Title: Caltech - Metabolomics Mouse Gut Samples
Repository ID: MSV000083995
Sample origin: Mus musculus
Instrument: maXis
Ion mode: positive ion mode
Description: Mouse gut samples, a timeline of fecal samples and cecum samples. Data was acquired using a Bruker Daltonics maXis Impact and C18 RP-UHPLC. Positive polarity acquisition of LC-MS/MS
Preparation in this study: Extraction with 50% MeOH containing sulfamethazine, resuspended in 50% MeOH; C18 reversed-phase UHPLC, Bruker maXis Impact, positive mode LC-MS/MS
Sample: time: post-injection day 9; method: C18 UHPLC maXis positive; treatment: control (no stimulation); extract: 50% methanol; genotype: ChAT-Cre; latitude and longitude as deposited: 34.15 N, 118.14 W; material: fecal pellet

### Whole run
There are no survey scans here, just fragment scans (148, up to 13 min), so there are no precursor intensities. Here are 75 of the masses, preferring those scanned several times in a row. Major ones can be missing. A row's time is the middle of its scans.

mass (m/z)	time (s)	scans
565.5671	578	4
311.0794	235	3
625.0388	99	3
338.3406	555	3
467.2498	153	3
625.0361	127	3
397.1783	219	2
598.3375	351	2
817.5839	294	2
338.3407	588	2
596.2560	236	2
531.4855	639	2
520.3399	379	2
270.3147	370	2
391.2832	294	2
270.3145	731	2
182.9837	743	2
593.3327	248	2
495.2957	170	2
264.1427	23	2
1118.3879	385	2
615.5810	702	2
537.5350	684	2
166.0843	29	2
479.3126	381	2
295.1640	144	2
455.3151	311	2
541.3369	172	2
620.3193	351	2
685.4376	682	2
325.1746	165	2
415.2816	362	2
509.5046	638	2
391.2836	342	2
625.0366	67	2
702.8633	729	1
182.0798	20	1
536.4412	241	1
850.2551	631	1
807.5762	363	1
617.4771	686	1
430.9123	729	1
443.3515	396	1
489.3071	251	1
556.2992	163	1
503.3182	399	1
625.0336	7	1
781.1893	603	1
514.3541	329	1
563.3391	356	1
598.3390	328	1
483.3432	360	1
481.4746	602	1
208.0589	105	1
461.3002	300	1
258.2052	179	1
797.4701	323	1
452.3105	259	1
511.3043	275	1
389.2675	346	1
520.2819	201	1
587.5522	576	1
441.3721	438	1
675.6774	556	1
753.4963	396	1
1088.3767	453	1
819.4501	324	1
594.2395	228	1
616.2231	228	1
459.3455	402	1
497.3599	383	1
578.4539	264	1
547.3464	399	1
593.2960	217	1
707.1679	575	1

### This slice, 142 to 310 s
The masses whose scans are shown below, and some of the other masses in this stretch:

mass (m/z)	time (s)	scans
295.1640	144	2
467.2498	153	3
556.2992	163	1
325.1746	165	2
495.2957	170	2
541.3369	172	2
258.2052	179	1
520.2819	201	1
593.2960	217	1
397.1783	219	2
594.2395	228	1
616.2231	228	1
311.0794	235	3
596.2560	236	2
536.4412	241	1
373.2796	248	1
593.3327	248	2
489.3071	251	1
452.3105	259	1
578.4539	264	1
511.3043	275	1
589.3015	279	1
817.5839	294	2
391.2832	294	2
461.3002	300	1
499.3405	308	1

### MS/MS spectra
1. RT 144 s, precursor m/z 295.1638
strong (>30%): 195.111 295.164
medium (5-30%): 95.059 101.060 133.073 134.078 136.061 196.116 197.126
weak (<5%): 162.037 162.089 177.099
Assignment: Best ion formula, uncertain: C15H23N2O4+. Estimated probability 0.61.
Assigned peaks: 95.059 C5H7N2+; 101.060 C5H9O2+; 162.089 C10H12NO+; 195.111 C10H15N2O2+; 197.126 C10H17N2O2+; 295.164 C15H23N2O4+ (precursor)

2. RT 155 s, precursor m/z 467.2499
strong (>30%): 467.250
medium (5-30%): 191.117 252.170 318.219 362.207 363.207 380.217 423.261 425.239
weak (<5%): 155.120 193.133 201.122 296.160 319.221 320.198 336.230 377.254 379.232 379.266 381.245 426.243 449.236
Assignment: Best ion formula, uncertain: C22H35N4O7+. Estimated probability 0.58.
Candidates for C22H34N4O7 [M+H]+, with the chance of each: CC(=O)NC(CCCCN=c1ccn(CCCCC(NC(C)=O)C(=O)O)c(C)c1O)C(=O)O: 23%; none of these: 77%
Assigned peaks: 191.117 C11H15N2O+; 193.133 C11H17N2O+; 201.122 C9H17N2O3+; 252.170 C13H22N3O2+; 362.207 C19H28N3O4+; 377.254 C20H33N4O3+; 379.232 C19H31N4O4+; 379.266 C20H35N4O3+; 381.245 C19H33N4O4+; 425.239 C20H33N4O6+; 449.236 C22H33N4O6+; 467.250 C22H35N4O7+ (precursor)

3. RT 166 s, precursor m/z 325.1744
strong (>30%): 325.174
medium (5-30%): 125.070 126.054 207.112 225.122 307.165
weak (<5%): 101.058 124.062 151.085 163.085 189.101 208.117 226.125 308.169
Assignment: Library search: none. Formula candidates: C16H25N2O5+ 0.89. Top candidate: [M+H]+ of C16H24N2O5. Under C16H25N2O5+: assigned product ions: 307.165 C16H23N2O4+, 225.122 C11H17N2O3+, 207.112 C11H15N2O2+, 189.101 C11H13N2O+, 163.085 C9H11N2O+, 151.085 C8H11N2O+, 126.054 C6H8NO2+, 125.070 C6H9N2O+, 101.058 C5H9O2+.

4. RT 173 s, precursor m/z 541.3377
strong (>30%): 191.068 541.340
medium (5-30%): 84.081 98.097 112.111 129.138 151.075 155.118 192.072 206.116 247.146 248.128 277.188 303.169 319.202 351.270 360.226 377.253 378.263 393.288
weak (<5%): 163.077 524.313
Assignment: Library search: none. Formula candidates: C30H45N4O5+ 0.38; C27H49N4O5S+ 0.11. Low-mass fragments fit 129.138 C7H17N2+, 112.111 C7H14N+, 98.097 C6H12N+, 84.081 C5H10N+.

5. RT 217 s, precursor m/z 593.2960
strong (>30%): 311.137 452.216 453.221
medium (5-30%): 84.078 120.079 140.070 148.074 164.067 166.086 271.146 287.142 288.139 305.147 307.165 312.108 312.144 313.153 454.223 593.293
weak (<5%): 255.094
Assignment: C32H41N4O7+; most likely C32H40N4O7 as [M+H]+. No structure assigned. Estimated probability 0.86. Likely class: Tetrapyrroles and derivatives.
Assigned peaks: 120.079 C8H10N+; 140.070 C7H10NO2+; 148.074 C9H10NO+; 255.094 C11H15N2O5+; 287.142 C21H19O+; 305.147 C16H21N2O4+; 311.137 C18H19N2O3+; 593.293 C32H41N4O7+ (precursor)

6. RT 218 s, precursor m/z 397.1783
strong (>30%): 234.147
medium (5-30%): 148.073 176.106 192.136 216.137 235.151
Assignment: Best ion formula, uncertain: C19H29N2O5S+. Estimated probability 0.56.
Assigned peaks: 148.073 C9H10NO+; 176.106 C11H14NO+; 192.136 C12H18NO+; 216.137 C14H18NO+; 234.147 C14H20NO2+

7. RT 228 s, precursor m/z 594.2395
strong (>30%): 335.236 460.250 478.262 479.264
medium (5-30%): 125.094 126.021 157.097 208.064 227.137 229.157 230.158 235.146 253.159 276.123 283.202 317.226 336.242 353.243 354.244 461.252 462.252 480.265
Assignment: C26H44NO10S2+; most likely C26H43NO10S2 as [M+H]+. No structure assigned. Estimated probability 0.85. Likely class: Steroids and steroid derivatives.
Candidates for C26H43NO10S2 [M+H]+, with the chance of each: CC(CCC(=O)NCCS(=O)(=O)O)C1CCC2C3C(=O)CC4CC(OS(=O)(=O)O)CCC4(C)C3CC(O)C12C (in silico): 4%; CC(CCC(=O)NCCS(=O)(=O)O)C1CCC2C3C(OS(=O)(=O)O)CC4CC(=O)CCC4(C)C3CC(O)C12C (in silico): 3%; CC(CCC(=O)NCCS(=O)(=O)O)C1CCC2C3C(O)CC4CC(=O)CCC4(C)C3CC(OS(=O)(=O)O)C12C (in silico): 3%; none of these: 90%
Assigned peaks: 125.094 C8H13O+; 126.021 C2H8NO3S+; 229.157 C16H21O+; 235.146 C18H19+; 253.159 C15H25OS+; 276.123 C12H22NO4S+; 283.202 C20H27O+; 353.243 C24H33O2+

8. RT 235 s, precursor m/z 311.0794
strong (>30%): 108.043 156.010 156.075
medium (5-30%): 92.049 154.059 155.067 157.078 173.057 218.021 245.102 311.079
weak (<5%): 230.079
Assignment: Likely Sulfadimethoxine, COc1cc(NS(=O)(=O)c2ccc(N)cc2)nc(OC)n1 (C12H14N4O4S, [M+H]+). Estimated probability 0.79.
Candidates for C12H14N4O4S [M+H]+, with the chance of each: Sulfadimethoxine, COc1cc(NS(=O)(=O)c2ccc(N)cc2)nc(OC)n1: 79%; sulphamoprine, COc1cc(OC)nc(NS(=O)(=O)c2ccc(N)cc2)n1: 9%; Sulfadoxine, COc1ncnc(NS(=O)(=O)c2ccc(N)cc2)c1OC: 5%; none of these: 7%
Assigned peaks: 92.049 C6H6N+ (*c1ccc(N)cc1); 108.043 C6H6NO+; 154.059 C6H8N3O2+ (*Nc1cc(OC)nc(OC)n1); 156.010 C6H6NO2S+ (*S(=O)(=O)c1ccc(N)cc1); 156.075 C6H10N3O2+ (*Nc1cc(OC)nc(OC)n1); 218.021 C6H8N3O4S+ (*S(=O)(=O)Nc1cc(OC)nc(OC)n1); 245.102 C12H13N4O2+; 311.079 C12H15N4O4S+ (precursor)

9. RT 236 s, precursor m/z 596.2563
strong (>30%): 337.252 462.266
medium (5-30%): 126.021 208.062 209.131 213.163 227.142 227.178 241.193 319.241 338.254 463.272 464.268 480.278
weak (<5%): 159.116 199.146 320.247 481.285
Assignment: [M+H]+ of C26H45NO10S2; a weak lead is 3-Sulfocholyltaurine, CC(CCC(=O)NCCS(=O)(=O)O)C1CCC2C3C(O)CC4CC(OS(=O)(=O)O)CCC4(C)C3CC(O)C12C or something close to it. Estimated probability 0.52.
Candidates for C26H45NO10S2 [M+H]+, with the chance of each: 3-Sulfocholyltaurine, CC(CCC(=O)NCCS(=O)(=O)O)C1CCC2C3C(O)CC4CC(OS(=O)(=O)O)CCC4(C)C3CC(O)C12C: 40%; CC(CCC(=O)NCCS(=O)(=O)O)C1CCC2C3C(OS(=O)(=O)O)CC4CC(O)CCC4(C)C3CC(O)C12C: 13%; CC(CCC(=O)NCCS(=O)(=O)O)C1CCC2C3C(OS(=O)(=O)O)C(O)C4CC(O)CCC4(C)C3CCC12C: 6%; none of these: 41%
Assigned peaks: 126.021 C2H8NO3S+; 159.116 C12H15+; 199.146 C15H19+; 208.062 C7H14NO4S+; 209.131 C16H17+; 213.163 C16H21+; 227.142 C16H19O+; 227.178 C17H23+; 241.193 C18H25+

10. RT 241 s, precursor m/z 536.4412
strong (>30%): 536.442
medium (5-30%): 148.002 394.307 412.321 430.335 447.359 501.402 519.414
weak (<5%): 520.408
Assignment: C31H58N3O4+; most likely C31H57N3O4 as [M+H]+. No structure assigned. Estimated probability 0.78. Likely class: Steroids and steroid derivatives.
Candidates for C31H57N3O4 [M+H]+, with the chance of each: CC(CCC(=O)NCCCCNCCCN)C1CCC2C3C(O)CC4CC(O)CCC4(C)C3CC(O)C12C (in silico): 13%; CC(CCC(=O)NCCCNCCCCN)C1CCC2C3C(O)C(O)C4CC(O)CCC4(C)C3CCC12C (in silico): 6%; none of these: 81%
Assigned peaks: 501.402 C31H53N2O3+; 519.414 C31H55N2O4+; 520.408 C30H54N3O4+; 536.442 C31H58N3O4+ (precursor)

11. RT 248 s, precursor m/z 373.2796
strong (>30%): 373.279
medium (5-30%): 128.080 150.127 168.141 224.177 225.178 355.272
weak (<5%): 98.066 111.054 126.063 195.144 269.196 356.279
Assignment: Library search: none. No confident formula. Low-mass fragments fit 150.127 C10H16N+, 111.054 C5H7N2O+.

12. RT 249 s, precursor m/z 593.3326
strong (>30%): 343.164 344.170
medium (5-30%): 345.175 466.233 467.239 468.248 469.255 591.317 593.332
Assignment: C33H45N4O6+; most likely C33H44N4O6 as [M+H]+. No structure assigned. Estimated probability 0.88.
Candidates for C33H44N4O6 [M+H]+, with the chance of each: CCC1=C(C)C(=O)NC1CC1=NC(=Cc2[nH]c(CC3NC(=O)C(CC)C3C)c(C)c2CCC(=O)O)C(CCC(=O)O)=C1C (in silico): 12%; CCC=C(C)C(Cc1[nH]c(C=C2N=C(CC3NC(=O)C(C)=C3CC)C(C)=C2CCC(=O)O)c(CCC(=O)O)c1C)NC=O: 4%; none of these: 84%
Assigned peaks: 467.239 C28H35O6+; 469.255 C28H37O6+; 593.332 C33H45N4O6+ (precursor)

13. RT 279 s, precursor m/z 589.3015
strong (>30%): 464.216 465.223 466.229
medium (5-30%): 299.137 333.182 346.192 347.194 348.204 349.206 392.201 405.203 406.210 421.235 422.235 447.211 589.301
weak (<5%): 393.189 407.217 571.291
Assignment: C33H41N4O6+; most likely C33H40N4O6 as [M+H]+. No structure assigned. Estimated probability 0.87. Likely class: Tetrapyrroles and derivatives.
Candidates for C33H40N4O6 [M+H]+, with the chance of each: CC=C1C(=CC2=NC(=Cc3[nH]c(CC4NC(=O)C(CC)=C4C)c(C)c3CCC(=O)O)C(CCC(=O)O)=C2C)NC(=O)C1C (in silico): 13%; none of these: 87%
Assigned peaks: 299.137 C17H19N2O3+; 333.182 C23H25O2+; 346.192 C15H28N3O6+; 348.204 C22H26N3O+; 349.206 C14H29N4O6+; 392.201 C21H30NO6+; 393.189 C22H25N4O3+; 405.203 C26H29O4+; 447.211 C28H31O5+; 465.223 C28H33O6+; 466.229 C26H32N3O5+; 571.291 C33H39N4O5+; 589.301 C33H41N4O6+ (precursor)

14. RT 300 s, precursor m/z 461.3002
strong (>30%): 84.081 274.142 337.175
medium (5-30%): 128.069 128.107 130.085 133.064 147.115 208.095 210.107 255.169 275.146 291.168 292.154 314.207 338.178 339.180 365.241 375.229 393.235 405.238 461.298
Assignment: C26H41N2O5+; most likely C26H40N2O5 as [M+H]+. No structure assigned. A better scan would help confirm this. Estimated probability 0.82.
Assigned peaks: 84.081 C5H10N+; 128.069 C6H10NO2+; 128.107 C7H14NO+; 130.085 C6H12NO2+; 133.064 C9H9O+; 147.115 C11H15+; 208.095 C11H14NO3+; 255.169 C13H23N2O3+; 274.142 C16H20NO3+; 291.168 C16H23N2O3+; 292.154 C16H22NO4+; 337.175 C17H25N2O5+; 365.241 C20H33N2O4+; 393.235 C21H33N2O5+; 405.238 C22H33N2O5+; 461.298 C26H41N2O5+ (precursor)

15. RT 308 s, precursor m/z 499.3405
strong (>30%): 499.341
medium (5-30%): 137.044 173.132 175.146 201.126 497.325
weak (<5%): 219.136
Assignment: Best ion formula, uncertain: C31H47O5+.

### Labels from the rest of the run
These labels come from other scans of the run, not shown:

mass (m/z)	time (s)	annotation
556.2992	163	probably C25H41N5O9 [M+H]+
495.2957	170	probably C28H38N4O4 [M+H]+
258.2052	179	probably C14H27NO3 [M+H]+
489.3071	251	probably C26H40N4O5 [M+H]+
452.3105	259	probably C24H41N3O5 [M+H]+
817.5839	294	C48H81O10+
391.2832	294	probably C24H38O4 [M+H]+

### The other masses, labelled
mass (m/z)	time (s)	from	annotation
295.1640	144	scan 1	tentatively C15H23N2O4+
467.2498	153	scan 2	tentatively C22H35N4O7+
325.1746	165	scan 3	not assigned
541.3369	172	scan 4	not assigned
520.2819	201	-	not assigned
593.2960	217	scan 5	probably C32H40N4O7 [M+H]+
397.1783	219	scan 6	tentatively C19H29N2O5S+
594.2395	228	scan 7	probably C26H43NO10S2 [M+H]+
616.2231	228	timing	probably [M+Na]+ of the molecule that gives 594.2395 (C26H43NO10S2)
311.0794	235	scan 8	likely Sulfadimethoxine, C12H14N4O4S [M+H]+, often an added standard
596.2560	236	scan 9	tentatively 3-Sulfocholyltaurine or an isomer, C26H45NO10S2 [M+H]+
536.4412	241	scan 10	probably C31H57N3O4 [M+H]+
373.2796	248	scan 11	not assigned
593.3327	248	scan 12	probably C33H44N4O6 [M+H]+
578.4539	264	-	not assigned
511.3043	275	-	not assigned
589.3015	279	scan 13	probably C33H40N4O6 [M+H]+
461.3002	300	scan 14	probably C26H40N2O5 [M+H]+
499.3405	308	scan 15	tentatively C31H47O5+

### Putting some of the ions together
- At 228 s, 2 masses probably come from one molecule, C26H43NO10S2: 594.2395 [M+H]+ and 616.2231 [M+Na]+.